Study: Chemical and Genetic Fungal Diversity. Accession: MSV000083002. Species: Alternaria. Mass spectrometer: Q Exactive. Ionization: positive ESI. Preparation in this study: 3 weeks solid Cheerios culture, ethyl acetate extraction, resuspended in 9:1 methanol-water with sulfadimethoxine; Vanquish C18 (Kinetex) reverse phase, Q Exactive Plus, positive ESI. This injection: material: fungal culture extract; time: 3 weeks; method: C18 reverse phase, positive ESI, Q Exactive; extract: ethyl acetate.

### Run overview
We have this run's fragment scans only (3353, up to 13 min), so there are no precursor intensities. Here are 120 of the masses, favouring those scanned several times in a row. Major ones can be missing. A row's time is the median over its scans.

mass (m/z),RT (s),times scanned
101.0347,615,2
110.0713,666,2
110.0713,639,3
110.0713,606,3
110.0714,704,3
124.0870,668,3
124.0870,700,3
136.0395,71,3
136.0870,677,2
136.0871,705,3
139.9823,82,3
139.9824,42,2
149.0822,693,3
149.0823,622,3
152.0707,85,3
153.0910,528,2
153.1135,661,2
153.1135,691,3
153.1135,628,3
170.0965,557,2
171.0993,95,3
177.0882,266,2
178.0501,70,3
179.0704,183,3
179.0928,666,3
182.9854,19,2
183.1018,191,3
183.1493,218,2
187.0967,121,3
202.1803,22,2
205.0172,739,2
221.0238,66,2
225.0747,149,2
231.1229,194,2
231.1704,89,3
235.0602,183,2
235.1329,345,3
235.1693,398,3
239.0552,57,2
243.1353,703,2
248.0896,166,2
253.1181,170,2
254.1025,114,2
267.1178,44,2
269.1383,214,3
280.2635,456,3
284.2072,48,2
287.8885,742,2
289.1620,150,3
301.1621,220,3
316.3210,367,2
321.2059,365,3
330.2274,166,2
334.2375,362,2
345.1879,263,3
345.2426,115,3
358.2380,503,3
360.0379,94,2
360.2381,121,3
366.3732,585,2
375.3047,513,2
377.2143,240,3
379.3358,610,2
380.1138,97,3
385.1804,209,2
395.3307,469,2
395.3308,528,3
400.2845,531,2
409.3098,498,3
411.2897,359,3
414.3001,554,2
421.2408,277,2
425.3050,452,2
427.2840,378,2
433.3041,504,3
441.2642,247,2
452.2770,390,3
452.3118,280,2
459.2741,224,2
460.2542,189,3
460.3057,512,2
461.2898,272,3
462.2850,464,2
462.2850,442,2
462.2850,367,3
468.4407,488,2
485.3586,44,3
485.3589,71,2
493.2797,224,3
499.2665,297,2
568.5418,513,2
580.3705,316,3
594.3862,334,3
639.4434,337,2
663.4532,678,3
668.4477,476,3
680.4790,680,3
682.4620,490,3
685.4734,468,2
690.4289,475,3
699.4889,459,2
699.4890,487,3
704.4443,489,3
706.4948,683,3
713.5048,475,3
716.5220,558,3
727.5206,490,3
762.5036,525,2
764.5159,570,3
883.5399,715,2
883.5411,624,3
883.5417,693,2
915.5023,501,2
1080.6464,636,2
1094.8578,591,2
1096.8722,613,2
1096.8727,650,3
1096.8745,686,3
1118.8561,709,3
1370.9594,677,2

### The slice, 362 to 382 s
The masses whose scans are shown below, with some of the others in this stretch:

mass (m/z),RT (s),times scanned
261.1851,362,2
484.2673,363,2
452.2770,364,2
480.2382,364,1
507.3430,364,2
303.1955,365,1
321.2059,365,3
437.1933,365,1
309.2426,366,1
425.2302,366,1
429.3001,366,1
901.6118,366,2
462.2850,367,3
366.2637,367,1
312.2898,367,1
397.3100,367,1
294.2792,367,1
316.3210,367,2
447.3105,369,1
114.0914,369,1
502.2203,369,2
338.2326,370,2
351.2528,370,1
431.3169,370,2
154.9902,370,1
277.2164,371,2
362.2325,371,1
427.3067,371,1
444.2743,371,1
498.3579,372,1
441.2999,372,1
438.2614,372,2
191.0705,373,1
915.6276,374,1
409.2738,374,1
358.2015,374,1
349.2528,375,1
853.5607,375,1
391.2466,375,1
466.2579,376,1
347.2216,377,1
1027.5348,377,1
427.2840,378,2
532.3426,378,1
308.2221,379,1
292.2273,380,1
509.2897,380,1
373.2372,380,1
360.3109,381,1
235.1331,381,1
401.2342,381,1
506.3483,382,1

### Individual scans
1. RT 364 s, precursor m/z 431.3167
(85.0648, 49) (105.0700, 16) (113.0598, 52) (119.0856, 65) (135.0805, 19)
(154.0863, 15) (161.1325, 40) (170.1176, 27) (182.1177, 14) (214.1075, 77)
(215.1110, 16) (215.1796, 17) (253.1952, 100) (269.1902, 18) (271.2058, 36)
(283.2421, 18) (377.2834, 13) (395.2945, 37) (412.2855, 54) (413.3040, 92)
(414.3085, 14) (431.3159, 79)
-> C27H43O4+; most likely C27H42O4 as [M+H]+. No structure assigned. (p = 0.80). Likely class: Steroids and steroid derivatives.
Assigned peaks:
m/z 431.3159 C27H43O4+ (precursor)
m/z 413.3040 C27H41O3+ (loss of H2O)
m/z 395.2945 C27H39O2+ (loss of 2 H2O)
m/z 377.2834 C27H37O+ (loss of 3 H2O)
m/z 283.2421 C21H31+ (loss of C6H12O4)
m/z 271.2058 C19H27O+ (loss of C8H16O3)
m/z 269.1902 C19H25O+ (loss of C8H18O3)
m/z 253.1952 C19H25+ (loss of C8H18O4)
m/z 215.1796 C16H23+
m/z 161.1325 C12H17+
m/z 135.0805 C9H11O+
m/z 119.0856 C9H11+
m/z 113.0598 C6H9O2+
m/z 105.0700 C8H9+
m/z 85.0648 C5H9O+

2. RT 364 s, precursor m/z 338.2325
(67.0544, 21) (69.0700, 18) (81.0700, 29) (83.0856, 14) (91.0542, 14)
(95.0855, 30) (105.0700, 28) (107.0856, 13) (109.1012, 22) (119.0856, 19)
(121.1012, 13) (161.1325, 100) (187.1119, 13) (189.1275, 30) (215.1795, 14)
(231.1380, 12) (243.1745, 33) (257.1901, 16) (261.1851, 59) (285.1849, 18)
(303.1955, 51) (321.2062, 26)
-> C19H32NO4+; most likely C19H28O4 as [M+NH4]+. No structure assigned. (p = 0.99).
Assigned peaks:
m/z 321.2062 C19H29O4+ (loss of NH3)
m/z 303.1955 C19H27O3+ (loss of H2O + NH3)
m/z 285.1849 C19H25O2+ (loss of 2 H2O + NH3)
m/z 261.1851 C17H25O2+ (loss of C2H7NO2)
m/z 257.1901 C18H25O+
m/z 243.1745 C17H23O+
m/z 215.1795 C16H23+ (loss of C3H9NO4)
m/z 189.1275 C13H17O+ (loss of C6H15NO3)
m/z 161.1325 C12H17+ (loss of C7H15NO4)
m/z 121.1012 C9H13+
m/z 119.0856 C9H11+
m/z 109.1012 C8H13+
m/z 107.0856 C8H11+
m/z 105.0700 C8H9+
m/z 95.0855 C7H11+
m/z 91.0542 C7H7+
m/z 83.0856 C6H11+
m/z 81.0700 C6H9+
m/z 69.0700 C5H9+
m/z 67.0544 C5H7+

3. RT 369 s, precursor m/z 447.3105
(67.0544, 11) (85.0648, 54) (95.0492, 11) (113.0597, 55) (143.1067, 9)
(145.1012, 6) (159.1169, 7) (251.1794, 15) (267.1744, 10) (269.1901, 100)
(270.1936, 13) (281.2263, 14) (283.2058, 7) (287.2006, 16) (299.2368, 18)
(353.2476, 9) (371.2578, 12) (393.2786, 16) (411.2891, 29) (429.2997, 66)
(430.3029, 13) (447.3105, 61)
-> Ion formula C27H43O5+; adduct and structure open. (p = 1.00). Likely class: Steroids and steroid derivatives.
Assigned peaks:
m/z 447.3105 C27H43O5+ (precursor)
m/z 429.2997 C27H41O4+ (loss of H2O)
m/z 411.2891 C27H39O3+ (loss of 2 H2O)
m/z 393.2786 C27H37O2+ (loss of 3 H2O)
m/z 371.2578 C24H35O3+ (loss of C3H8O2)
m/z 353.2476 C24H33O2+
m/z 299.2368 C21H31O+ (loss of C6H12O4)
m/z 287.2006 C19H27O2+ (loss of C8H16O3)
m/z 283.2058 C20H27O+ (loss of C7H16O4)
m/z 281.2263 C21H29+ (loss of C6H14O5)
m/z 269.1901 C19H25O+ (loss of C8H18O4)
m/z 159.1169 C12H15+
m/z 145.1012 C11H13+
m/z 143.1067 C8H15O2+
m/z 113.0597 C6H9O2+
m/z 95.0492 C6H7O+
m/z 85.0648 C5H9O+
m/z 67.0544 C5H7+

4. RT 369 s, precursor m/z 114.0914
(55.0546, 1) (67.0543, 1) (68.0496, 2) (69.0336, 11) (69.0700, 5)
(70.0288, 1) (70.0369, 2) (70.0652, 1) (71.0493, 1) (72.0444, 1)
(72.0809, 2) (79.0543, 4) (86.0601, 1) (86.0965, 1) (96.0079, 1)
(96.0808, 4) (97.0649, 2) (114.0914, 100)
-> Ion formula C6H12NO+; adduct and structure open. (p = 1.00).
Assigned peaks:
m/z 114.0914 C6H12NO+ (precursor)
m/z 97.0649 C6H9O+ (loss of NH3)
m/z 96.0808 C6H10N+ (loss of H2O)
m/z 86.0965 C5H12N+ (loss of CO)
m/z 86.0601 C4H8NO+ (loss of C2H4)
m/z 79.0543 C6H7+ (loss of H2O + NH3)
m/z 72.0809 C4H10N+ (loss of C2H2O)
m/z 71.0493 C4H7O+ (loss of C2H5N)
m/z 70.0652 C4H8N+ (loss of C2H4O)
m/z 70.0288 C3H4NO+ (loss of C3H8)
m/z 69.0700 C5H9+ (loss of CH3NO)
m/z 69.0336 C4H5O+ (loss of C2H7N)
m/z 68.0496 C4H6N+ (loss of C2H6O)
m/z 67.0543 C5H7+ (loss of CH5NO)
m/z 55.0546 C4H7+ (loss of C2H5NO)

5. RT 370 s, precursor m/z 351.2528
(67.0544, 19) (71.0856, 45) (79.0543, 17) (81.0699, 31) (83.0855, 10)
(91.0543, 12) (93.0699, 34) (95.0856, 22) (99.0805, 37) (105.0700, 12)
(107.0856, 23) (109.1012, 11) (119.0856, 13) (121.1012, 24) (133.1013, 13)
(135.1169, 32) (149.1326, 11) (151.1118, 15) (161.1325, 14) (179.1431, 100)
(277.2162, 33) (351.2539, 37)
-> Ion formula C21H35O4+; adduct and structure open. (p = 1.00).
Assigned peaks:
m/z 351.2539 C21H35O4+ (precursor)
m/z 277.2162 C18H29O2+ (loss of C3H6O2)
m/z 179.1431 C12H19O+ (loss of C9H16O3)
m/z 161.1325 C12H17+ (loss of C9H18O4)
m/z 151.1118 C10H15O+
m/z 149.1326 C11H17+
m/z 135.1169 C10H15+
m/z 133.1013 C10H13+
m/z 121.1012 C9H13+
m/z 119.0856 C9H11+
m/z 109.1012 C8H13+
m/z 107.0856 C8H11+
m/z 105.0700 C8H9+
m/z 99.0805 C6H11O+
m/z 95.0856 C7H11+
m/z 93.0699 C7H9+
m/z 91.0543 C7H7+
m/z 83.0855 C6H11+
m/z 81.0699 C6H9+
m/z 79.0543 C6H7+
m/z 71.0856 C5H11+
m/z 67.0544 C5H7+

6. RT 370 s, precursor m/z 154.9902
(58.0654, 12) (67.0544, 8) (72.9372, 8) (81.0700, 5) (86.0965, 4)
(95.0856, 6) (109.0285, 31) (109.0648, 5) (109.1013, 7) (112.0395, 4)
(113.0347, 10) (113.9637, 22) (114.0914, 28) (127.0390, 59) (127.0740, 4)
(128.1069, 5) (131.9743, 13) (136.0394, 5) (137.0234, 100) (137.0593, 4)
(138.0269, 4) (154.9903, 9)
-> Likely iron adduct ion: FeC4H7N2O+. A better scan would help confirm this. (p = 0.91)

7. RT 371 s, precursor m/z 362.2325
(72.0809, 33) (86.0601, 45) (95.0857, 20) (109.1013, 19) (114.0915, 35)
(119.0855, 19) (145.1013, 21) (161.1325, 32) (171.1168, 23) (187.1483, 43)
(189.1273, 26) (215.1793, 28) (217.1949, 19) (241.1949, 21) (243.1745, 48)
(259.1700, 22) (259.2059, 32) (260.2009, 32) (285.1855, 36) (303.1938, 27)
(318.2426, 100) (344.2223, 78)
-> C21H32NO4+; most likely C21H31NO4 as [M+H]+. No structure assigned. (p = 0.86).
Assigned peaks:
m/z 344.2223 C21H30NO3+ (loss of H2O)
m/z 318.2426 C20H32NO2+ (loss of CO2)
m/z 285.1855 C19H25O2+ (loss of C2H7NO2)
m/z 260.2009 C17H26NO+ (loss of C4H6O3)
m/z 259.2059 C18H27O+ (loss of C3H5NO3)
m/z 259.1700 C17H23O2+ (loss of C4H9NO2)
m/z 243.1745 C17H23O+ (loss of C4H9NO3)
m/z 241.1949 C18H25+ (loss of C3H7NO4)
m/z 217.1949 C16H25+ (loss of C5H7NO4)
m/z 215.1793 C16H23+ (loss of C5H9NO4)
m/z 189.1273 C13H17O+ (loss of C8H15NO3)
m/z 187.1483 C14H19+ (loss of C7H13NO4)
m/z 171.1168 C13H15+ (loss of C8H17NO4)
m/z 161.1325 C12H17+
m/z 145.1013 C11H13+
m/z 119.0855 C9H11+
m/z 114.0915 C6H12NO+
m/z 109.1013 C8H13+
m/z 95.0857 C7H11+
m/z 86.0601 C4H8NO+
m/z 72.0809 C4H10N+

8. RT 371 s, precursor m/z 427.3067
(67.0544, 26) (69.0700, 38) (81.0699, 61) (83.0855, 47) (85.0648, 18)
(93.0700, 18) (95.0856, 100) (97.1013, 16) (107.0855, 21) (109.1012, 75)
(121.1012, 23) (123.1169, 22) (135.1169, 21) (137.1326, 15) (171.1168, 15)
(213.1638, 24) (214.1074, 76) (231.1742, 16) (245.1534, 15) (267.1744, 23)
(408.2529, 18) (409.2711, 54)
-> C24H43O6+; most likely C24H42O6 as [M+H]+. No structure assigned. (p = 0.79).
Assigned peaks:
m/z 231.1742 C16H23O+
m/z 213.1638 C16H21+
m/z 171.1168 C13H15+
m/z 137.1326 C10H17+
m/z 135.1169 C10H15+
m/z 123.1169 C9H15+
m/z 121.1012 C9H13+
m/z 109.1012 C8H13+
m/z 107.0855 C8H11+
m/z 97.1013 C7H13+
m/z 95.0856 C7H11+
m/z 93.0700 C7H9+
m/z 85.0648 C5H9O+
m/z 83.0855 C6H11+
m/z 81.0699 C6H9+
m/z 69.0700 C5H9+
m/z 67.0544 C5H7+

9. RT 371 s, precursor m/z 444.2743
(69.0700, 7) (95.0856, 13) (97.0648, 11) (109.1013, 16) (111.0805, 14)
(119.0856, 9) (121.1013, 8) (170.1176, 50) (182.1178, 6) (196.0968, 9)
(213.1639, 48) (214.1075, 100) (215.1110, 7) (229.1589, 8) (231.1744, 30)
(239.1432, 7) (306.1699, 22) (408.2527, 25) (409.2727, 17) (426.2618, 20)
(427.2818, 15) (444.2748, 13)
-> Ion formula C26H38NO5+; adduct and structure open. (p = 1.00).
Assigned peaks:
m/z 444.2748 C26H38NO5+ (precursor)
m/z 408.2527 C26H34NO3+ (loss of 2 H2O)
m/z 306.1699 C17H24NO4+ (loss of C9H14O)
m/z 239.1432 C17H19O+
m/z 231.1744 C16H23O+
m/z 229.1589 C16H21O+
m/z 214.1075 C10H16NO4+
m/z 213.1639 C16H21+
m/z 196.0968 C10H14NO3+
m/z 182.1178 C10H16NO2+
m/z 170.1176 C9H16NO2+
m/z 121.1013 C9H13+
m/z 119.0856 C9H11+
m/z 111.0805 C7H11O+
m/z 109.1013 C8H13+
m/z 97.0648 C6H9O+
m/z 95.0856 C7H11+
m/z 69.0700 C5H9+

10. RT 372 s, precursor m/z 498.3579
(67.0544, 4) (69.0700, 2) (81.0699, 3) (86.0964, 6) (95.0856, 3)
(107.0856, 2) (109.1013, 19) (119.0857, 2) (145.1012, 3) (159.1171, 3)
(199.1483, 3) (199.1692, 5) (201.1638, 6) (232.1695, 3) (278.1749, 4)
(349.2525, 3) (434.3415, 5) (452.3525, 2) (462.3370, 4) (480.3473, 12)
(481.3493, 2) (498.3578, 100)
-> Ion formula C31H48NO4+; adduct and structure open. (p = 0.99).
Assigned peaks:
m/z 498.3578 C31H48NO4+ (precursor)
m/z 480.3473 C31H46NO3+ (loss of H2O)
m/z 462.3370 C31H44NO2+ (loss of 2 H2O)
m/z 452.3525 C30H46NO2+ (loss of CH2O2)
m/z 434.3415 C30H44NO+ (loss of CH2O2 + H2O)
m/z 349.2525 C25H33O+ (loss of C6H15NO3)
m/z 278.1749 C16H24NO3+
m/z 232.1695 C15H22NO+
m/z 201.1638 C15H21+
m/z 199.1692 C12H23O2+
m/z 199.1483 C15H19+
m/z 159.1171 C12H15+
m/z 145.1012 C11H13+
m/z 119.0857 C9H11+
m/z 109.1013 C8H13+
m/z 107.0856 C8H11+
m/z 95.0856 C7H11+
m/z 86.0964 C5H12N+
m/z 81.0699 C6H9+
m/z 69.0700 C5H9+
m/z 67.0544 C5H7+

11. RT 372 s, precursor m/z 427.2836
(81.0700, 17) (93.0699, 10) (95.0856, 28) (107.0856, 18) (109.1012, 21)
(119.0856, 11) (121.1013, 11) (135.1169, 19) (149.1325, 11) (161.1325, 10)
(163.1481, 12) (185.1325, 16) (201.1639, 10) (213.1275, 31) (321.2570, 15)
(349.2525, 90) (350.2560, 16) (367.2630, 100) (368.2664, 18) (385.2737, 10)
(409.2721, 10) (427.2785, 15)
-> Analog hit: 1-Naphthalenepentanoic acid, decahydro-5-(methoxycarbonyl)-beta,5,8a-trimethyl-2-methylene- | C=C1CCC2C(C)(C(=O)OC)CCCC2(C)C1CCC(C)CC(=O)O | [M+H]+ | delta +76.0313 | +C6H4. Ion C27H39O4+, neutral C27H38O4. The scaffold is a hypothesis.
Assigned peaks:
m/z 367.2630 C25H35O2+ (loss of C2H4O2)
m/z 349.2525 C25H33O+ (loss of C2H6O3)
m/z 321.2570 C24H33+ (loss of C3H6O4)
m/z 185.1325 C14H17+
m/z 163.1481 C12H19+
m/z 161.1325 C12H17+
m/z 149.1325 C11H17+
m/z 135.1169 C10H15+
m/z 121.1013 C9H13+
m/z 119.0856 C9H11+
m/z 109.1012 C8H13+
m/z 107.0856 C8H11+
m/z 95.0856 C7H11+
m/z 93.0699 C7H9+
m/z 81.0700 C6H9+

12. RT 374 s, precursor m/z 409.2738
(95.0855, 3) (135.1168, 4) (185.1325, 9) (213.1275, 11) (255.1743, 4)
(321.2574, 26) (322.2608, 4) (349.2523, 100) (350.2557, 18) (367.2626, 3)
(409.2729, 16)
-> Appears at about the same time as scan 11, and the two masses fit one molecule, C27H38O4, as [M+H]+ there and [M+H-H2O]+ here. So this ion is probably C27H37O3+.
Assigned peaks:
m/z 409.2729 C27H37O3+ (precursor)
m/z 349.2523 C25H33O+ (loss of C2H4O2)
m/z 321.2574 C24H33+ (loss of C3H4O3)
m/z 255.1743 C18H23O+ (loss of C9H14O2)
m/z 213.1275 C15H17O+ (loss of C12H20O2)
m/z 185.1325 C14H17+

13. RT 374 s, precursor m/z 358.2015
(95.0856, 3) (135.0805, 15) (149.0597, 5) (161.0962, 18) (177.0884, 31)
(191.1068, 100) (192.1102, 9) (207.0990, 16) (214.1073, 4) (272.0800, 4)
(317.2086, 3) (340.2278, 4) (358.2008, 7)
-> Bisphenol A diglycidyl ether, CC(C)(c1ccc(OCC2CO2)cc1)c1ccc(OCC2CO2)cc1 or a close isomer (C21H24O4, [M+NH4]+). (p = 0.92). Likely class: Benzene and substituted derivatives.
Chance of each structure for C21H24O4 [M+NH4]+:
Bisphenol A diglycidyl ether, CC(C)(c1ccc(OCC2CO2)cc1)c1ccc(OCC2CO2)cc1: 0.48
CC(C)(c1ccc(O)c(CC2CO2)c1)c1ccc(O)c(CC2CO2)c1: 0.07
CC(C)(c1ccc(OCC2CO2)cc1)c1ccc(OC2COC2)cc1: 0.03
not listed: 0.42
Assigned peaks:
m/z 358.2008 C21H28NO4+ (precursor)
m/z 191.1068 C12H15O2+ (loss of C9H13NO2)
m/z 161.0962 C11H13O+ (loss of C10H15NO3)
m/z 149.0597 C9H9O2+
m/z 135.0805 C9H11O+

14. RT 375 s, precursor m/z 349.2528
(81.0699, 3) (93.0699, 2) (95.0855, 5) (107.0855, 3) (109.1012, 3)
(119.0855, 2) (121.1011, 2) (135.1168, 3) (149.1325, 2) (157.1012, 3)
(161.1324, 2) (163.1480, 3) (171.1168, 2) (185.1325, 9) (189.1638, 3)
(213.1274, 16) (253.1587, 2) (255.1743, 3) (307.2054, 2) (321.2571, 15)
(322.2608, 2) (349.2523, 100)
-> Ion formula C25H33O+; adduct and structure open. May be an in-source fragment. (p = 0.93).
Assigned peaks:
m/z 349.2523 C25H33O+ (precursor)
m/z 321.2571 C24H33+ (loss of CO)
m/z 307.2054 C22H27O+ (loss of C3H6)
m/z 255.1743 C18H23O+ (loss of C7H10)
m/z 253.1587 C18H21O+ (loss of C7H12)
m/z 213.1274 C15H17O+ (loss of C10H16)
m/z 189.1638 C14H21+ (loss of C11H12O)
m/z 185.1325 C14H17+ (loss of C11H16O)
m/z 171.1168 C13H15+ (loss of C12H18O)
m/z 163.1480 C12H19+ (loss of C13H14O)
m/z 161.1324 C12H17+ (loss of C13H16O)
m/z 157.1012 C12H13+ (loss of C13H20O)
m/z 149.1325 C11H17+
m/z 135.1168 C10H15+
m/z 121.1011 C9H13+
m/z 119.0855 C9H11+
m/z 109.1012 C8H13+
m/z 107.0855 C8H11+
m/z 95.0855 C7H11+
m/z 93.0699 C7H9+
m/z 81.0699 C6H9+

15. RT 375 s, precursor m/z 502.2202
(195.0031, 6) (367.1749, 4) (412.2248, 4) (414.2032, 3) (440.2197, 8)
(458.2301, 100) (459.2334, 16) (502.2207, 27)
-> C28H33NNaO6+; most likely C28H33NO6 as [M+Na]+. No structure assigned. (p = 0.95).
Chance of each structure for C28H33NO6 [M+Na]+:
CC1C=COC(=O)OC23C(O)=NC(Cc4ccccc4)C2C(C)C2(C)OC2C3C=CCC(C)C1=O: 0.09
CC1=C(C)C2C(Cc3ccccc3)NC(=O)C23OC(=O)OC=CC(C)C(=O)C(C)CC=CC3C1O (in silico): 0.03
not listed: 0.88
Assigned peaks:
m/z 502.2207 C28H33NNaO6+ (precursor)
m/z 458.2301 C27H33NNaO4+ (loss of CO2)
m/z 440.2197 C27H31NNaO3+ (loss of CH2O3)

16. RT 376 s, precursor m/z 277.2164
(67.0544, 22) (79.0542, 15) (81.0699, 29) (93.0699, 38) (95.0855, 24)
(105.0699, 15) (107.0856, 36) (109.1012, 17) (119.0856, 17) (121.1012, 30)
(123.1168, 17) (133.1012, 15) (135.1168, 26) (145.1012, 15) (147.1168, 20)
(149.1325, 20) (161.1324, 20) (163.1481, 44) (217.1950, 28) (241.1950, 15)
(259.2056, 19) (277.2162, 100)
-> Ion formula C18H29O2+; adduct and structure open. May be an in-source fragment. (p = 1.00).
Assigned peaks:
m/z 277.2162 C18H29O2+ (precursor)
m/z 259.2056 C18H27O+ (loss of H2O)
m/z 241.1950 C18H25+ (loss of 2 H2O)
m/z 217.1950 C16H25+ (loss of C2H4O2)
m/z 163.1481 C12H19+ (loss of C6H10O2)
m/z 161.1324 C12H17+ (loss of C6H12O2)
m/z 149.1325 C11H17+ (loss of C7H12O2)
m/z 147.1168 C11H15+ (loss of C7H14O2)
m/z 145.1012 C11H13+ (loss of C7H16O2)
m/z 135.1168 C10H15+ (loss of C8H14O2)
m/z 133.1012 C10H13+ (loss of C8H16O2)
m/z 123.1168 C9H15+ (loss of C9H14O2)
m/z 121.1012 C9H13+ (loss of C9H16O2)
m/z 119.0856 C9H11+ (loss of C9H18O2)
m/z 109.1012 C8H13+ (loss of C10H16O2)
m/z 107.0856 C8H11+ (loss of C10H18O2)
m/z 105.0699 C8H9+ (loss of C10H20O2)
m/z 95.0855 C7H11+ (loss of C11H18O2)
m/z 93.0699 C7H9+ (loss of C11H20O2)
m/z 81.0699 C6H9+ (loss of C12H20O2)
m/z 79.0542 C6H7+ (loss of C12H22O2)
m/z 67.0544 C5H7+

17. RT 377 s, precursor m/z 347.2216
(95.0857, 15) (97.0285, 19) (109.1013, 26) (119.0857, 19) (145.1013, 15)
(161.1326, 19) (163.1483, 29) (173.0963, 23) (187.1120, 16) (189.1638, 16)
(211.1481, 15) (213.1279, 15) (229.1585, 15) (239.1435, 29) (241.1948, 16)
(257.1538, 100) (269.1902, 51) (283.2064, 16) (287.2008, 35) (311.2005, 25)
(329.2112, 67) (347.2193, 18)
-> Ion formula C21H31O4+; adduct and structure open. (p = 1.00).
Assigned peaks:
m/z 347.2193 C21H31O4+ (precursor)
m/z 329.2112 C21H29O3+ (loss of H2O)
m/z 311.2005 C21H27O2+ (loss of 2 H2O)
m/z 287.2008 C19H27O2+ (loss of C2H4O2)
m/z 283.2064 C20H27O+ (loss of CH2O2 + H2O)
m/z 269.1902 C19H25O+ (loss of C2H6O3)
m/z 257.1538 C17H21O2+ (loss of C4H10O2)
m/z 241.1948 C18H25+ (loss of C3H6O4)
m/z 229.1585 C16H21O+ (loss of C5H10O3)
m/z 213.1279 C15H17O+ (loss of C6H14O3)
m/z 211.1481 C16H19+ (loss of C5H12O4)
m/z 189.1638 C14H21+ (loss of C7H10O4)
m/z 187.1120 C13H15O+ (loss of C8H16O3)
m/z 173.0963 C12H13O+ (loss of C9H18O3)
m/z 163.1483 C12H19+ (loss of C9H12O4)
m/z 161.1326 C12H17+ (loss of C9H14O4)
m/z 145.1013 C11H13+
m/z 119.0857 C9H11+
m/z 109.1013 C8H13+
m/z 97.0285 C5H5O2+
m/z 95.0857 C7H11+

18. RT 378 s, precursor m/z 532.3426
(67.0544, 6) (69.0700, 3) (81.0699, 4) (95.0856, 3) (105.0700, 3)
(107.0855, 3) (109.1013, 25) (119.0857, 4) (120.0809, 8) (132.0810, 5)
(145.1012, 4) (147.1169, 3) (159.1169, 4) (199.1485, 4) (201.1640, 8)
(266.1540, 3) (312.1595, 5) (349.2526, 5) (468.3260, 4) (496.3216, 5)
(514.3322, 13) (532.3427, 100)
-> Formula only (level 4): ion C34H46NO4+; adduct uncertain.
Assigned peaks:
m/z 532.3427 C34H46NO4+ (precursor)
m/z 514.3322 C34H44NO3+ (loss of H2O)
m/z 496.3216 C34H42NO2+ (loss of 2 H2O)
m/z 468.3260 C33H42NO+ (loss of CH2O2 + H2O)
m/z 349.2526 C25H33O+ (loss of C9H13NO3)
m/z 312.1595 C19H22NO3+
m/z 266.1540 C18H20NO+
m/z 201.1640 C15H21+
m/z 199.1485 C15H19+
m/z 159.1169 C12H15+
m/z 147.1169 C11H15+
m/z 145.1012 C11H13+
m/z 132.0810 C9H10N+
m/z 120.0809 C8H10N+
m/z 119.0857 C9H11+
m/z 109.1013 C8H13+
m/z 107.0855 C8H11+
m/z 105.0700 C8H9+
m/z 95.0856 C7H11+
m/z 81.0699 C6H9+
m/z 69.0700 C5H9+
m/z 67.0544 C5H7+

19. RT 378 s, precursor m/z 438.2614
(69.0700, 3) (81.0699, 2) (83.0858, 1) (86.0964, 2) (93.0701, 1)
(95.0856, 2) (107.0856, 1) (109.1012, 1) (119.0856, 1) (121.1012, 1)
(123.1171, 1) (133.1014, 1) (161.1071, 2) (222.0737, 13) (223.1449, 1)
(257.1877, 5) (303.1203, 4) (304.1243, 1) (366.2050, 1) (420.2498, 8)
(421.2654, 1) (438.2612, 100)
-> C25H37NNaO4+; most likely C25H37NO4 as [M+Na]+. No structure assigned. (p = 0.94).
Chance of each structure for C25H37NO4 [M+Na]+:
CC=C(C)C1C=CC2CC(C)CC(C)C2C1C(O)=C1C(=O)NC(CC(C)(C)O)C1=O: 0.34
CC1CC(C)C2C(C=CC(C3(C)OC3C)C2C(=O)C2=C(O)C(C(C)C)N(C)C2=O)C1: 0.12
not listed: 0.54
Assigned peaks:
m/z 438.2612 C25H37NNaO4+ (precursor)
m/z 420.2498 C25H35NNaO3+ (loss of H2O)
m/z 366.2050 C21H29NNaO3+ (loss of C4H8O)
m/z 257.1877 C16H26NaO+ (loss of C9H11NO3)
m/z 222.0737 C9H13NNaO4+
m/z 133.1014 C10H13+
m/z 123.1171 C9H15+
m/z 121.1012 C9H13+
m/z 119.0856 C9H11+
m/z 109.1012 C8H13+
m/z 107.0856 C8H11+
m/z 95.0856 C7H11+
m/z 93.0701 C7H9+
m/z 86.0964 C5H12N+
m/z 83.0858 C6H11+
m/z 81.0699 C6H9+
m/z 69.0700 C5H9+

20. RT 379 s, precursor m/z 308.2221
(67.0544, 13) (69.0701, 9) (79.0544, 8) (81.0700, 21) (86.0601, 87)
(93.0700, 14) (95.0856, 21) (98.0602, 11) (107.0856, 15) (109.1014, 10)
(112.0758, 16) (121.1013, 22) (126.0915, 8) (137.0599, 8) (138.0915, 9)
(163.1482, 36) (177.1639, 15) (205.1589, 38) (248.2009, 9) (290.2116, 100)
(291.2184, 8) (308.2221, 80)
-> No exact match. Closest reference: FA 14:2;O amide of homoserine lactone ([M+H]+ 324.2169), shifted by -15.9949 (-O). Formula C18H29NO3, [M+H]+. The formula is firmer than the structure.
Assigned peaks:
m/z 308.2221 C18H30NO3+ (precursor)
m/z 290.2116 C18H28NO2+ (loss of H2O)
m/z 205.1589 C14H21O+ (loss of C4H9NO2)
m/z 177.1639 C13H21+ (loss of C5H9NO3)
m/z 163.1482 C12H19+ (loss of C6H11NO3)
m/z 121.1013 C9H13+ (loss of C9H17NO3)
m/z 109.1014 C8H13+ (loss of C10H17NO3)
m/z 107.0856 C8H11+
m/z 98.0602 C5H8NO+
m/z 95.0856 C7H11+
m/z 93.0700 C7H9+
m/z 86.0601 C4H8NO+
m/z 81.0700 C6H9+
m/z 79.0544 C6H7+
m/z 69.0701 C5H9+
m/z 67.0544 C5H7+

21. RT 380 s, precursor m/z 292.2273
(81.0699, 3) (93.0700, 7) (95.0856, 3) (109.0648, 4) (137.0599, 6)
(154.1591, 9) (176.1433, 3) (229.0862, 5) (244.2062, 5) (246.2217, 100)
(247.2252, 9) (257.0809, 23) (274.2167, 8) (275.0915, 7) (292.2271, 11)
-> Ion formula C18H30NO2+; adduct and structure open. (p = 0.99).
Assigned peaks:
m/z 292.2271 C18H30NO2+ (precursor)
m/z 274.2167 C18H28NO+ (loss of H2O)
m/z 246.2217 C17H28N+ (loss of CH2O2)
m/z 244.2062 C17H26N+ (loss of CH4O2)
m/z 154.1591 C10H20N+ (loss of C8H10O2)
m/z 137.0599 C8H9O2+ (loss of C10H21N)
m/z 109.0648 C7H9O+ (loss of C11H21NO)
m/z 93.0700 C7H9+ (loss of C11H21NO2)

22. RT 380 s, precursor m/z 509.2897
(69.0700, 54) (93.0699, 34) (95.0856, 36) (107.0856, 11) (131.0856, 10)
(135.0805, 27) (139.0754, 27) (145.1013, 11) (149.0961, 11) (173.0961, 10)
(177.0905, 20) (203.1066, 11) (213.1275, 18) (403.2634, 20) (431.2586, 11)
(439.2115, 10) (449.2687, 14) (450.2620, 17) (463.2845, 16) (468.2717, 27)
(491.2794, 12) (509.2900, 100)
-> Ion formula C31H41O6+; adduct and structure open. (p = 0.94).
Assigned peaks:
m/z 509.2900 C31H41O6+ (precursor)
m/z 491.2794 C31H39O5+ (loss of H2O)
m/z 463.2845 C30H39O4+ (loss of CH2O2)
m/z 449.2687 C29H37O4+ (loss of C2H4O2)
m/z 439.2115 C26H31O6+ (loss of C5H10)
m/z 431.2586 C29H35O3+ (loss of C2H6O3)
m/z 403.2634 C28H35O2+ (loss of C3H6O4)
m/z 213.1275 C15H17O+
m/z 203.1066 C13H15O2+
m/z 177.0905 C11H13O2+
m/z 173.0961 C12H13O+
m/z 149.0961 C10H13O+
m/z 145.1013 C11H13+
m/z 139.0754 C8H11O2+
m/z 135.0805 C9H11O+
m/z 131.0856 C10H11+
m/z 107.0856 C8H11+
m/z 95.0856 C7H11+
m/z 93.0699 C7H9+
m/z 69.0700 C5H9+

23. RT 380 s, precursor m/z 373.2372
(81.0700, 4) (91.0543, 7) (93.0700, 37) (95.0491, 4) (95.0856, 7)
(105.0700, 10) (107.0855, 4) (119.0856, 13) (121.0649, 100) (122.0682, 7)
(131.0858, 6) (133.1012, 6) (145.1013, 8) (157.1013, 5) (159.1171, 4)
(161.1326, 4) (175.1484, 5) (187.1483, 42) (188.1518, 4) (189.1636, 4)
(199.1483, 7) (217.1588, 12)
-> Ion formula C23H33O4+; adduct and structure open. (p = 0.99).
Assigned peaks:
m/z 217.1588 C15H21O+ (loss of C8H12O3)
m/z 199.1483 C15H19+ (loss of C8H14O4)
m/z 189.1636 C14H21+ (loss of C9H12O4)
m/z 187.1483 C14H19+ (loss of C9H14O4)
m/z 175.1484 C13H19+ (loss of C10H14O4)
m/z 161.1326 C12H17+
m/z 159.1171 C12H15+
m/z 157.1013 C12H13+
m/z 145.1013 C11H13+
m/z 133.1012 C10H13+
m/z 131.0858 C10H11+
m/z 121.0649 C8H9O+
m/z 119.0856 C9H11+
m/z 105.0700 C8H9+
m/z 95.0856 C7H11+
m/z 95.0491 C6H7O+
m/z 93.0700 C7H9+
m/z 91.0543 C7H7+
m/z 81.0700 C6H9+

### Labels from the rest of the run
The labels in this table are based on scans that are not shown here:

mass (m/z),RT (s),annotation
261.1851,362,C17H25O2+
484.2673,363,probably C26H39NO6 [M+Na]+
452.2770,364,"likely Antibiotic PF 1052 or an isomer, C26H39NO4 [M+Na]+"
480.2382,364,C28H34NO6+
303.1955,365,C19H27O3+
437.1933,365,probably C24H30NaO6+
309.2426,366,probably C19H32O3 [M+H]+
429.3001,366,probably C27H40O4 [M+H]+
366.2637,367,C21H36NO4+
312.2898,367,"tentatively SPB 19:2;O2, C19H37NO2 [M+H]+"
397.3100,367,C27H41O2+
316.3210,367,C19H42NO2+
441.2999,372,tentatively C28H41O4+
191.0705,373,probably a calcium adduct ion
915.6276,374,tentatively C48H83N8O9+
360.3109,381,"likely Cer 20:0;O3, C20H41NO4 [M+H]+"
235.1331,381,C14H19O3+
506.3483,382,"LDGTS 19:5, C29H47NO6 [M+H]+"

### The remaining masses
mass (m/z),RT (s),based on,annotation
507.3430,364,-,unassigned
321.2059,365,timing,probably [M+H]+ of the molecule that gives 338.2326 (C19H28O4)
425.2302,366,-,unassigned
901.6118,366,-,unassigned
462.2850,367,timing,probably [M+H]+ of the molecule that gives 484.2673 (C26H39NO6)
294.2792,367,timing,probably [M+H-H2O]+ of the molecule that gives 312.2898 (tentatively SPB 19:2;O2)
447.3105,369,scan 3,C27H43O5+
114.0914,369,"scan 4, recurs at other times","C6H12NO+ (perhaps background, or a peak's tail)"
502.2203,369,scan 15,probably C28H33NO6 [M+Na]+
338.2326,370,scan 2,probably C19H28O4 [M+NH4]+
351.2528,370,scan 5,C21H35O4+
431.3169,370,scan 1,probably C27H42O4 [M+H]+
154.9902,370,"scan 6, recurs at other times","probably an iron adduct ion (perhaps background, or a peak's tail)"
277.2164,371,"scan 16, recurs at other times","C18H29O2+ (perhaps background, or a peak's tail)"
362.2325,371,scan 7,probably C21H31NO4 [M+H]+
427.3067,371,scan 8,probably C24H42O6 [M+H]+
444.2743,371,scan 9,C26H38NO5+
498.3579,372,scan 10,C31H48NO4+
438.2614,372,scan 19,probably C25H37NO4 [M+Na]+
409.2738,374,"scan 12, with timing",probably [M+H-H2O]+ of the molecule that gives 427.2840 (C27H38O4)
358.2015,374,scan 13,"Bisphenol A diglycidyl ether or an isomer, C21H24O4 [M+NH4]+, usually a lab contaminant"
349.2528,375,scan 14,C25H33O+
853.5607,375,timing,probably [2M+H]+ of the molecule that gives 427.2840 (C27H38O4)
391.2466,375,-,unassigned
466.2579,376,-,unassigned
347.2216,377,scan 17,C21H31O4+
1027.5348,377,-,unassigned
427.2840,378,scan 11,probably C27H38O4 [M+H]+
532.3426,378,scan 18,C34H46NO4+
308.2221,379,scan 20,probably C18H29NO3 [M+H]+
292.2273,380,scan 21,C18H30NO2+
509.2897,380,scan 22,C31H41O6+
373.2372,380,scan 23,C23H33O4+
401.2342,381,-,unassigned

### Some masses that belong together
- At 363 s, 2 masses probably come from one molecule, C26H39NO6: 484.2673 [M+Na]+ and 462.2850 [M+H]+.
- At 367 s, 2 masses probably come from one molecule, tentatively SPB 19:2;O2 (C19H37NO2): 312.2898 [M+H]+ and 294.2792 [M+H-H2O]+.
- At 370 s, 2 masses probably come from one molecule, C19H28O4: 338.2326 [M+NH4]+ and 321.2059 [M+H]+.
- At 378 s, 3 masses probably come from one molecule, C27H38O4: 427.2840 [M+H]+, 409.2738 [M+H-H2O]+ and 853.5607 [2M+H]+.